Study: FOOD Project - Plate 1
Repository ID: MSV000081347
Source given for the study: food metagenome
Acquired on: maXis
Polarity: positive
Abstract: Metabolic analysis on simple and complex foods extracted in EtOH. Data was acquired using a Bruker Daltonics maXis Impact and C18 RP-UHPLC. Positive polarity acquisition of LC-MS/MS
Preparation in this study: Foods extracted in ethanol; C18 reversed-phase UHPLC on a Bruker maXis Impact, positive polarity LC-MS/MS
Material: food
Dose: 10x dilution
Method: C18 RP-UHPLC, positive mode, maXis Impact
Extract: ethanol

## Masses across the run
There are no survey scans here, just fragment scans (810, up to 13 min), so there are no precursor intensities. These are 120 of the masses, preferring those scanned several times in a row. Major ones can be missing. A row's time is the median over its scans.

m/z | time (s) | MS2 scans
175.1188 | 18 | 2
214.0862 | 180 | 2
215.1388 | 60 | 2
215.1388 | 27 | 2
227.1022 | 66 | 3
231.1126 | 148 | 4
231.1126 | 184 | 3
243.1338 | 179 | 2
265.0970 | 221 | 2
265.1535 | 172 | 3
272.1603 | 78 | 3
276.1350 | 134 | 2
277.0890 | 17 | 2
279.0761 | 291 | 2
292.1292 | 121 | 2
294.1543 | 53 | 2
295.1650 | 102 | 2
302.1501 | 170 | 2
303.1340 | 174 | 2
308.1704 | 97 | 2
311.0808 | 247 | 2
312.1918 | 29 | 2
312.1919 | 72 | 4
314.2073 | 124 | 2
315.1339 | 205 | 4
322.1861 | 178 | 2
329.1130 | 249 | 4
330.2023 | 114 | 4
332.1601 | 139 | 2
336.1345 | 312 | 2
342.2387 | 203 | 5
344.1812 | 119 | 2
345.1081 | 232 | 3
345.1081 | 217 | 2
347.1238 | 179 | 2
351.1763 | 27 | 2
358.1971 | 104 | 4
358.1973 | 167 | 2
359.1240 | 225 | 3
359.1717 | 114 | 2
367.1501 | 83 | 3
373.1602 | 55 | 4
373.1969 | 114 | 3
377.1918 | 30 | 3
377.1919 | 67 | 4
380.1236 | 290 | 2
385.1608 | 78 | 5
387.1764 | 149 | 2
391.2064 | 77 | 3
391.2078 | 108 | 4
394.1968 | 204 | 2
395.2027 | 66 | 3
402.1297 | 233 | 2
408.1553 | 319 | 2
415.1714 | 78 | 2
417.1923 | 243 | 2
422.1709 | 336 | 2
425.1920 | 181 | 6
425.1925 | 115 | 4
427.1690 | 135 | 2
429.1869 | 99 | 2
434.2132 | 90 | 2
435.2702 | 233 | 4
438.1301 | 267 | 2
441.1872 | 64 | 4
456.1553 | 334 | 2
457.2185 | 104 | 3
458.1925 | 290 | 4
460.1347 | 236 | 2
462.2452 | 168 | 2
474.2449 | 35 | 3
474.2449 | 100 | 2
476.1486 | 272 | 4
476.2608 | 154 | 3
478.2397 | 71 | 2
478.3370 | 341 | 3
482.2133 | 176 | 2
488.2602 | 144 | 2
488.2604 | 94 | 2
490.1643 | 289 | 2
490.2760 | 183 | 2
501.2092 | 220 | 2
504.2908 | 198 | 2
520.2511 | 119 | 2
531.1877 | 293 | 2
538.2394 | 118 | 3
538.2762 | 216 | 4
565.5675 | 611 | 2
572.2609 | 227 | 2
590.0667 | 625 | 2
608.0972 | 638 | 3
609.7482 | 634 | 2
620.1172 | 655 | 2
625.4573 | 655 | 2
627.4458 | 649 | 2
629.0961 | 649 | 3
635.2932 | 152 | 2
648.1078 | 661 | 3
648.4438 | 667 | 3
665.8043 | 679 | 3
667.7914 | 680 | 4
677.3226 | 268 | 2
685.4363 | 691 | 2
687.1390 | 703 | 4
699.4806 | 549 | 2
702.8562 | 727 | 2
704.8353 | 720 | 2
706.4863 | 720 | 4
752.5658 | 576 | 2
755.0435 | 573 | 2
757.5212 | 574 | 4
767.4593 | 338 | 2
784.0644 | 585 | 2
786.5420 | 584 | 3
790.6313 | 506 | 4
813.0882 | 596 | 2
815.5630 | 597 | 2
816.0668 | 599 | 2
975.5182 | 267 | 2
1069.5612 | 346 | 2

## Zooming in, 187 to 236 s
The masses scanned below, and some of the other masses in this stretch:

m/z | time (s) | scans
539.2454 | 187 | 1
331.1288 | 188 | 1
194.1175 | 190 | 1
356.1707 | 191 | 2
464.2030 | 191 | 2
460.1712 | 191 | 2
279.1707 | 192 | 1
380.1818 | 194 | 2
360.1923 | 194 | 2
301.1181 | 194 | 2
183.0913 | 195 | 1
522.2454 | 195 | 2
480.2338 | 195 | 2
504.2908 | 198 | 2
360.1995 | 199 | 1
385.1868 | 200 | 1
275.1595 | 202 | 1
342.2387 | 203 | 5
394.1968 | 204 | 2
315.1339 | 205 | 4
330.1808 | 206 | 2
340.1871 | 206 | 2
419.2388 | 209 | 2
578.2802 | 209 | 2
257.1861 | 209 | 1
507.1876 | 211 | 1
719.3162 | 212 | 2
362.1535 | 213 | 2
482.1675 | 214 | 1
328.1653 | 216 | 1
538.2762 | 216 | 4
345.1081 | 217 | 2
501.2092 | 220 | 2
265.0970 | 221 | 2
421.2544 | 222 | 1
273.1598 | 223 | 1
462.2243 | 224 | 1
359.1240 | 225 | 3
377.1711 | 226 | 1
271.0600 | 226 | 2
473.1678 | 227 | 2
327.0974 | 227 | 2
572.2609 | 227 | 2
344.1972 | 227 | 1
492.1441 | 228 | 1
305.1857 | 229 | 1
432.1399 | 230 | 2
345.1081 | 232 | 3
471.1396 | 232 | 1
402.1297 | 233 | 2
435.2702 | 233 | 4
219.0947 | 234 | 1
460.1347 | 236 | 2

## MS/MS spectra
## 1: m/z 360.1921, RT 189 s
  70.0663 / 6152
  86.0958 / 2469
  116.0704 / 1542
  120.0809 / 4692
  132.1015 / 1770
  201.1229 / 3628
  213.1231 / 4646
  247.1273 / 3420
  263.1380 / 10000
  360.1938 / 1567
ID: The ion is C19H26N3O4+.

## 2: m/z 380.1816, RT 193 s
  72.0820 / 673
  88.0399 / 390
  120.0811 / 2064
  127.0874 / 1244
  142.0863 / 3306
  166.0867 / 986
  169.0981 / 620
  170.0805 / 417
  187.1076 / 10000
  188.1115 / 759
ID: Tentatively Asp-Val-Phe, CC(C)C(NC(=O)C(N)CC(=O)O)C(=O)NC(Cc1ccccc1)C(=O)O or a related isomer (C18H25N3O6, [M+H]+). Class: Polypeptides.

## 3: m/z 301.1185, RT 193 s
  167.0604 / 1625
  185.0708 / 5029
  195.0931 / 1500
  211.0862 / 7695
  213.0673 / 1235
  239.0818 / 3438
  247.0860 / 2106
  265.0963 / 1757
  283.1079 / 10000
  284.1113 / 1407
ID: Precursor loses H2O to 283.1079, 3 H2O to 247.0860. Tentatively 3,4,5-trihydroxy-1-(9H-pyrido[3,4-b]indol-1-yl)pentan-1-one, O=C(CC(O)C(O)CO)c1nccc2c1[nH]c1ccccc12 (C16H16N2O4, [M+H]+). Class: Harmala alkaloids.
Ranked candidates for C16H16N2O4 [M+H]+:
  3,4,5-trihydroxy-1-(9H-pyrido[3,4-b]indol-1-yl)pentan-1-one, O=C(CC(O)C(O)CO)c1nccc2c1[nH]c1ccccc12 (0.52)
  other (0.48)

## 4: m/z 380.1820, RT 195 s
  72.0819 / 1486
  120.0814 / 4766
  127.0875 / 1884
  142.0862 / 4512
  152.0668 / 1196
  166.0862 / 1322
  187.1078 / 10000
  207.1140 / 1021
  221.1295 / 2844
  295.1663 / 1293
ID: Tentatively Asp-Val-Phe, CC(C)C(NC(=O)C(N)CC(=O)O)C(=O)NC(Cc1ccccc1)C(=O)O or a related isomer (C18H25N3O6, [M+H]+). Class: Polypeptides. This scan alone may not settle the call.

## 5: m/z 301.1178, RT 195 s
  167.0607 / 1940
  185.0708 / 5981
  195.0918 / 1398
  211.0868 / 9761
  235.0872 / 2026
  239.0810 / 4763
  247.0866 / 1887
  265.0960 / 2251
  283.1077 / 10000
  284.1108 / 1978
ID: Precursor loses H2O to 283.1077, 2 H2O to 265.0960, 3 H2O to 247.0866. Tentatively 3,4,5-trihydroxy-1-(9H-pyrido[3,4-b]indol-1-yl)pentan-1-one, O=C(CC(O)C(O)CO)c1nccc2c1[nH]c1ccccc12 (C16H16N2O4, [M+H]+). Class: Harmala alkaloids.
Ranked candidates for C16H16N2O4 [M+H]+:
  3,4,5-trihydroxy-1-(9H-pyrido[3,4-b]indol-1-yl)pentan-1-one, O=C(CC(O)C(O)CO)c1nccc2c1[nH]c1ccccc12 (0.53)
  other (0.47)

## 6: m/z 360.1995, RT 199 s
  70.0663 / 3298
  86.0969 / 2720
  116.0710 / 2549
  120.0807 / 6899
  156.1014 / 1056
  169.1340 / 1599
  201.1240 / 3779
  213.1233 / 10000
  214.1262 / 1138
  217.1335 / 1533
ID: Fragments with one fitting formula: 169.1340 C9H17N2O+, 120.0807 C8H10N+, 116.0710 C5H10NO2+, 86.0969 C5H12N+. No formula scored well. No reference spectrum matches.

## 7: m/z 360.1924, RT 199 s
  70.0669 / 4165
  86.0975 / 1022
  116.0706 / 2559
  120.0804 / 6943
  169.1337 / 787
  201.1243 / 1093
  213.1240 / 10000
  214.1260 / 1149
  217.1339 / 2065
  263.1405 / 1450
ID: Likely Phe-Pro-Pro, NC(Cc1ccccc1)C(=O)N1CCCC1C(=O)N1CCCC1C(=O)O or a close isomer (C19H25N3O4, [M+H]+). Class: Polypeptides.

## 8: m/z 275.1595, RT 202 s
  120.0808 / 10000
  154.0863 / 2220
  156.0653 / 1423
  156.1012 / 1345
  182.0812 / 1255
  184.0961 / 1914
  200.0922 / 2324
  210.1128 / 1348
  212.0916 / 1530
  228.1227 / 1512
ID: Precursor loses C3H9NO2 to 184.0961. Fragments with one fitting formula: 156.0653 C7H10NO3+, 154.0863 C8H12NO2+, 120.0808 C8H10N+. Tentative formulas, best first: C12H23N2O5+ 0.20. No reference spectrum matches.

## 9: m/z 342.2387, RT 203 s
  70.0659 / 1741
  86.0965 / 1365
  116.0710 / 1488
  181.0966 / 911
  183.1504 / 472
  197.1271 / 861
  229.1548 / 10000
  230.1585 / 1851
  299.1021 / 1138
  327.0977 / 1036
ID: Likely diprotin A, CCC(C)C(N)C(=O)N1CCCC1C(=O)NC(C(=O)O)C(C)CC or a close isomer (C17H31N3O4, [M+H]+). Class: Carboxylic acids and derivatives.
Ranked candidates for C17H31N3O4 [M+H]+:
  diprotin A, CCC(C)C(N)C(=O)N1CCCC1C(=O)NC(C(=O)O)C(C)CC (0.20)
  Leu-Pro-Ile, CCC(C)C(NC(=O)C1CCCN1C(=O)C(N)CC(C)C)C(=O)O (0.05)
  Ile-Pro-Leu, CCC(C)C(N)C(=O)N1CCCC1C(=O)NC(CC(C)C)C(=O)O (0.05)
  other (0.70)

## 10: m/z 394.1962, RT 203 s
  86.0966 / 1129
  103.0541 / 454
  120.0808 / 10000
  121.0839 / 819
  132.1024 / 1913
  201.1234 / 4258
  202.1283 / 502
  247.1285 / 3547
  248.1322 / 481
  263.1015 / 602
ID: Tentatively Phe-Leu-Asp, CC(C)CC(NC(=O)C(N)Cc1ccccc1)C(=O)NC(CC(=O)O)C(=O)O or a related isomer (C19H27N3O6, [M+H]+). Class: Carboxylic acids and derivatives.

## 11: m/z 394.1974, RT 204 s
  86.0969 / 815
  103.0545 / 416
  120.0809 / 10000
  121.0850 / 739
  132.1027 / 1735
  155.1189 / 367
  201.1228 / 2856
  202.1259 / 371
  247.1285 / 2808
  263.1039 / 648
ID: Assigned ions: 247.1285 C10H19N2O5+, 201.1228 C9H17N2O3+, 132.1027 C6H14NO2+, 120.0809 C8H10N+, 103.0545 C8H7+, 86.0969 C5H12N+. Tentatively Phe-Leu-Asp, CC(C)CC(NC(=O)C(N)Cc1ccccc1)C(=O)NC(CC(=O)O)C(=O)O or a related isomer (C19H27N3O6, [M+H]+). Class: Carboxylic acids and derivatives.

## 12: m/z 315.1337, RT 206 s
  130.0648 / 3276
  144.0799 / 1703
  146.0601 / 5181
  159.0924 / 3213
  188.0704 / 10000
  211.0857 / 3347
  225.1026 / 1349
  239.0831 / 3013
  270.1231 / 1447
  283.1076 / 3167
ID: Precursor loses CH4O to 283.1076. Assigned product ions: 188.0704 C11H10NO2+, 146.0601 C9H8NO+. Best ion formula, uncertain: C17H19N2O4+.

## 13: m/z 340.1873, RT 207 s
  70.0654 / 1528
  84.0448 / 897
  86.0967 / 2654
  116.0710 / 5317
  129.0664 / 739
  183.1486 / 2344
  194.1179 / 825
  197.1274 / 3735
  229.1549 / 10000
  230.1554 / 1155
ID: Peaks explained: 229.1549 C11H21N2O3+, 183.1486 C10H19N2O+, 116.0710 C5H10NO2+, 86.0967 C5H12N+, 84.0448 C4H6NO+, 70.0654 C4H8N+. C16H26N3O5+; most likely C16H25N3O5 as [M+H]+. No structure assigned.
Ranked candidates for C16H25N3O5 [M+H]+:
  CCC(C)C(NC(=O)C1CCC(=O)N1)C(=O)N1CCCC1C(=O)O (0.06)
  CC(C)CC(NC(=O)C1CCC(=O)N1)C(=O)N1CCCC1C(=O)O (0.05)
  other (0.89)

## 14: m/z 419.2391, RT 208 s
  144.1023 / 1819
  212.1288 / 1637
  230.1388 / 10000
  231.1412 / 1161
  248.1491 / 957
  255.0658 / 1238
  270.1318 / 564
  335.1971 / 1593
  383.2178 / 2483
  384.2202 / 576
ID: Precursor loses 2 H2O to 383.2178. C19H35N2O8+; most likely C19H34N2O8 as [M+H]+. No structure assigned. Class: Carboxylic acids and derivatives.

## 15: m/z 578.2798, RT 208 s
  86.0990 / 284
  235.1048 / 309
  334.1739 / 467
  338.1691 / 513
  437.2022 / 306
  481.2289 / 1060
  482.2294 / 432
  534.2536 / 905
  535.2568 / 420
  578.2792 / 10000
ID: Fragments: 534.2536 C23H37N5NaO8+, 481.2289 C22H33N4O8+. C25H41N5NaO9+; most likely C25H41N5O9 as [M+Na]+. No structure assigned. Class: Polypeptides.

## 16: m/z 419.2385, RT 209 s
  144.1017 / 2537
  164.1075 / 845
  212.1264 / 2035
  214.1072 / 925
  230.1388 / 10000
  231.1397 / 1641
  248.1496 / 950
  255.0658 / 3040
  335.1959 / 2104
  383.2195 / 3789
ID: C19H35N2O8+; most likely C19H34N2O8 as [M+H]+. No structure assigned. Class: Carboxylic acids and derivatives.

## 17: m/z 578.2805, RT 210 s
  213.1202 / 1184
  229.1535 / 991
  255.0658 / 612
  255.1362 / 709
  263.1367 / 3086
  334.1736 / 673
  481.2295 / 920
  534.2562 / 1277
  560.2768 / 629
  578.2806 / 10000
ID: C25H41N5NaO9+; most likely C25H41N5O9 as [M+Na]+. No structure assigned. This scan alone may not settle the call.

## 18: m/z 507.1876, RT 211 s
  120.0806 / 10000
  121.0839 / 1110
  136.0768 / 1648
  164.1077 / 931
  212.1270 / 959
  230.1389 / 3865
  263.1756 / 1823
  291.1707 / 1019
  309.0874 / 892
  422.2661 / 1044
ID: Fragments with one fitting formula: 120.0806 C8H10N+. No formula scored well. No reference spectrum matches.

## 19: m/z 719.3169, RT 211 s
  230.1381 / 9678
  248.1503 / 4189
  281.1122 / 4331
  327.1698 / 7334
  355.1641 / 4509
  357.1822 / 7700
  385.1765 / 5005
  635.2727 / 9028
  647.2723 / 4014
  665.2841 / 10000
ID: Tentative formulas, best first: C40H51N2O6S2+ 0.73. The first would be C40H50N2O6S2 as [M+H]+. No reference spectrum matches.

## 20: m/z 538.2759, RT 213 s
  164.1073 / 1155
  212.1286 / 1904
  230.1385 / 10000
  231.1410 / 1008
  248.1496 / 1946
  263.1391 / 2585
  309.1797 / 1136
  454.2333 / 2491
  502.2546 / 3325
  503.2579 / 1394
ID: Precursor loses 2 H2O to 502.2546. C26H40N3O9+; most likely C26H39N3O9 as [M+H]+. No structure assigned. Class: Carboxylic acids and derivatives. This scan alone may not settle the call.

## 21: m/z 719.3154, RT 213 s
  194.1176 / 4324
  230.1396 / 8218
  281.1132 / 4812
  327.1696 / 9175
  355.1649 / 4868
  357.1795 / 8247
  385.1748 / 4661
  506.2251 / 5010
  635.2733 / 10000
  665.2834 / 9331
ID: Precursor loses 3 H2O to 665.2834. Tentative formulas, best first: C37H48N2NaO11+ 0.31. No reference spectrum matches.

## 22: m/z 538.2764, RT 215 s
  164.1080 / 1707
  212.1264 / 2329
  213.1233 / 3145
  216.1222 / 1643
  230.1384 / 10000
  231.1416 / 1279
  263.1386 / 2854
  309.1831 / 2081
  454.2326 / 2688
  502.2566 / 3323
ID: Precursor loses 2 H2O to 502.2566. C26H40N3O9+; most likely C26H39N3O9 as [M+H]+. No structure assigned. Class: Carboxylic acids and derivatives. This scan alone may not settle the call.

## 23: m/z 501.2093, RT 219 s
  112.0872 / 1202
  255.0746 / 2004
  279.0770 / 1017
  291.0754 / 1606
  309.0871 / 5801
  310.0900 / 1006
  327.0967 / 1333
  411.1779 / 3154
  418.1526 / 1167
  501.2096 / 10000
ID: Fragments with one fitting formula: 112.0872 C5H10N3+. Tentative formulas, best first: C23H29N6O7+ 0.28. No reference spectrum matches.

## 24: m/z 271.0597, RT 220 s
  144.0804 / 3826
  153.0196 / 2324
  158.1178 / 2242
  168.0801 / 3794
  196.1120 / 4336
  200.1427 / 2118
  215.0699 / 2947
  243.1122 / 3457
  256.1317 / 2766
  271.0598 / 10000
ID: The ion is C15H11O5+. Much of the strong signal is not assigned to this ion.

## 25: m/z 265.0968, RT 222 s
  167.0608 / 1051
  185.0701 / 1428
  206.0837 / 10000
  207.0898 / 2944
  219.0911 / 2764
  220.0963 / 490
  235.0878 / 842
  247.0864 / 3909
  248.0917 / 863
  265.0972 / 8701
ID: Precursor loses H2O to 247.0864, CH2O2 to 219.0911. Likely Perlolyrine, OCc1ccc(-c2nccc3c2[nH]c2ccccc23)o1 (C16H12N2O2, [M+H]+).
Ranked candidates for C16H12N2O2 [M+H]+:
  Perlolyrine, OCc1ccc(-c2nccc3c2[nH]c2ccccc23)o1 (0.74)
  other (0.26)

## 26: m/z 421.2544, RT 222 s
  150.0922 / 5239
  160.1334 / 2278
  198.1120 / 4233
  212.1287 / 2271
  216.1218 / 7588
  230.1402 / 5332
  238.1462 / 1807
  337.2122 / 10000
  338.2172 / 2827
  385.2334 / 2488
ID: Precursor loses 2 H2O to 385.2334. Fragments: 337.2122 C18H29N2O4+, 198.1120 C10H16NO3+, 150.0922 C9H12NO+. Best ion formula, uncertain: C19H37N2O8+.
Ranked candidates for C19H36N2O8 [M+H]+:
  CCOC(=O)C(CC(C)C)NC(=O)C(NCC(=O)C(O)C(O)C(O)CO)C(C)C (in silico) (0.11)
  other (0.89)

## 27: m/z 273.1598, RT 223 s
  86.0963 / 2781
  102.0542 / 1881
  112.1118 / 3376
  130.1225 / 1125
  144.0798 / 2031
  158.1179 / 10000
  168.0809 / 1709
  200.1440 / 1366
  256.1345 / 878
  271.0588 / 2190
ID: Best ion formula, uncertain: C16H21N2O2+.

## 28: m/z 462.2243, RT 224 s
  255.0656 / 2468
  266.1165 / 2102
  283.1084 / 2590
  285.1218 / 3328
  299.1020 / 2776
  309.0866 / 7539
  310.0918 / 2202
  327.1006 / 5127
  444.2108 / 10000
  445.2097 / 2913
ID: No formula scored well. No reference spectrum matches.

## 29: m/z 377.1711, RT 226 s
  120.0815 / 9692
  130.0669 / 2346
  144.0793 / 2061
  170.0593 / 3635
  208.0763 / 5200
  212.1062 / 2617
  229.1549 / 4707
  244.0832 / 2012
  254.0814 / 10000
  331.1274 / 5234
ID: No formula scored well. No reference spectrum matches.

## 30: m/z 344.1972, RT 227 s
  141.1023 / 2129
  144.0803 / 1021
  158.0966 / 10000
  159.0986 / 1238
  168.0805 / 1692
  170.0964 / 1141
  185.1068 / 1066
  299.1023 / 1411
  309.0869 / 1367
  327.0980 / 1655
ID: Fragments with one fitting formula: 170.0964 C12H12N+, 158.0966 C11H12N+, 144.0803 C10H10N+, 141.1023 C7H13N2O+. Tentative formulas, best first: C19H26N3O3+ 0.55. The first would be C19H25N3O3 as [M+H]+. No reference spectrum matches.

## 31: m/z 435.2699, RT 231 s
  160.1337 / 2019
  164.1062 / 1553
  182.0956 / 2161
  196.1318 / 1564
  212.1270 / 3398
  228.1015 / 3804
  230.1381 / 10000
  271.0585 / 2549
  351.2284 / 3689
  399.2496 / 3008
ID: Precursor loses 2 H2O to 399.2496. Tentative formulas, best first: C20H39N2O8+ 0.76. The first would be C20H38N2O8 as [M+H]+. Assuming C20H39N2O8+: peaks explained: 230.1381 C11H20NO4+, 228.1015 C14H14NO2+. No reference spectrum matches.

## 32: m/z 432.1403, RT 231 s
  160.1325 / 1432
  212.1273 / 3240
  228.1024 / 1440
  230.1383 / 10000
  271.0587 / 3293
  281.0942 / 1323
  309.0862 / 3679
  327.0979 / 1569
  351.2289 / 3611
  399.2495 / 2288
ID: The ion is C20H22N3O8+. This scan alone may not settle the call.

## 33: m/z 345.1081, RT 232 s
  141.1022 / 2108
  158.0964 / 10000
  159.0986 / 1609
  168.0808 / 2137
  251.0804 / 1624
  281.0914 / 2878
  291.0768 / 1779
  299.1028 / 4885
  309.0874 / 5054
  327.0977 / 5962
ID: Precursor loses H2O to 327.0977, 2 H2O to 309.0874, CH2O2 to 299.1028, CH2O2 + H2O to 281.0914. C17H17N2O6+; most likely C17H16N2O6 as [M+H]+. No structure assigned. This scan alone may not settle the call.

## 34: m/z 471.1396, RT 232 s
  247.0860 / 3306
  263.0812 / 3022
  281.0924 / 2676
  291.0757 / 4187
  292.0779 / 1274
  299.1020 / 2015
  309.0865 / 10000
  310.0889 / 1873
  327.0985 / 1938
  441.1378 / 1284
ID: Precursor loses C6H10O5 to 309.0865, C6H12O6 to 291.0757. Best ion formula, uncertain: C23H23N2O9+.

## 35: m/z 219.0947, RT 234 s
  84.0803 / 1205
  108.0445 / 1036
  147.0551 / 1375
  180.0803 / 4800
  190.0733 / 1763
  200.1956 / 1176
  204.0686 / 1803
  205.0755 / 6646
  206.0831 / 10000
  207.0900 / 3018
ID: No formula scored well. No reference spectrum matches.

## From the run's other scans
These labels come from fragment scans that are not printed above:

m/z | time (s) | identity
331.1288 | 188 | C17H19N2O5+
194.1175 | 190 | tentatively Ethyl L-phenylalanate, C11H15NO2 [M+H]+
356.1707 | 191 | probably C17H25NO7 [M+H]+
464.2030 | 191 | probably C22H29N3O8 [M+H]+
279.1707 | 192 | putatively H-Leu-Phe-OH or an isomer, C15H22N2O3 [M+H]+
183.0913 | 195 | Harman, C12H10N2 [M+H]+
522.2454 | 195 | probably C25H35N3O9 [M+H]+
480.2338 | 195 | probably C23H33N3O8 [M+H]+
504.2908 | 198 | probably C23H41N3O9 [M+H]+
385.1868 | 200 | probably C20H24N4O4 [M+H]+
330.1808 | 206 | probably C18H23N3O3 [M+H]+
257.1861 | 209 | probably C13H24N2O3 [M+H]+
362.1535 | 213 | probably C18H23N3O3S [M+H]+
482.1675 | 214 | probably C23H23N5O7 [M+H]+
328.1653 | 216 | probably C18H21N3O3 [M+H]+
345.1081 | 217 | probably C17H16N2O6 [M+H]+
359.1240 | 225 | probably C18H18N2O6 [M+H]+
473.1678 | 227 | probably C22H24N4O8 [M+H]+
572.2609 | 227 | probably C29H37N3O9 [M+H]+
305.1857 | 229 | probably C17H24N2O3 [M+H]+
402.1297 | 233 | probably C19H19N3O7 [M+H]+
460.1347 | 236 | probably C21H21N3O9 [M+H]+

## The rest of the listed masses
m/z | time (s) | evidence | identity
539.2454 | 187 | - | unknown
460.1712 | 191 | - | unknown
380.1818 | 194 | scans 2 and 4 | tentatively Asp-Val-Phe or an isomer, C18H25N3O6 [M+H]+
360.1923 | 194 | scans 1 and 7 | likely Phe-Pro-Pro or an isomer, C19H25N3O4 [M+H]+
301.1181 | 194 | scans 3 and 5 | tentatively 3,4,5-trihydroxy-1-(9H-pyrido[3,4-b]indol-1-yl)pentan-1-one, C16H16N2O4 [M+H]+
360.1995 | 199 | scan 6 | unknown
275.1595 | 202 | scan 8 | unknown
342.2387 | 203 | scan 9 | likely diprotin A or an isomer, C17H31N3O4 [M+H]+
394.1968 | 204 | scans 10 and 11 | tentatively Phe-Leu-Asp or an isomer, C19H27N3O6 [M+H]+
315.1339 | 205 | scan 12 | tentatively C17H19N2O4+
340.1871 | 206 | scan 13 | probably C16H25N3O5 [M+H]+
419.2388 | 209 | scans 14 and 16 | probably C19H34N2O8 [M+H]+
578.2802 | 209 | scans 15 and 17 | probably C25H41N5O9 [M+Na]+
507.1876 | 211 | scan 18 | unknown
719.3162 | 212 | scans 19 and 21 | unknown
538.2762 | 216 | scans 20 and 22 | probably C26H39N3O9 [M+H]+
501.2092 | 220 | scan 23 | unknown
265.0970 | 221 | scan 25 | likely Perlolyrine, C16H12N2O2 [M+H]+
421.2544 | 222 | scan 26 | tentatively C19H37N2O8+
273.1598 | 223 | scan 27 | tentatively C16H21N2O2+
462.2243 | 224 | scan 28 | unknown
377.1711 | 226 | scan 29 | unknown
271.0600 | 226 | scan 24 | probably C15H11O5+ (the spectrum may be mixed)
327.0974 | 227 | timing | probably [M+H-H2O]+ of the molecule that gives 345.1081 (C17H16N2O6)
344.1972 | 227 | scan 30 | unknown
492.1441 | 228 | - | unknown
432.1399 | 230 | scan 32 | probably C20H22N3O8+
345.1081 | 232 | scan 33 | probably C17H16N2O6 [M+H]+
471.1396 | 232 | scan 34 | tentatively C23H23N2O9+
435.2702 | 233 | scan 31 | unknown
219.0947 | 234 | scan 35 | unknown

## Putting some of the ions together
- At 232 s, 2 masses probably come from one molecule, C17H16N2O6: 345.1081 [M+H]+ and 327.0974 [M+H-H2O]+.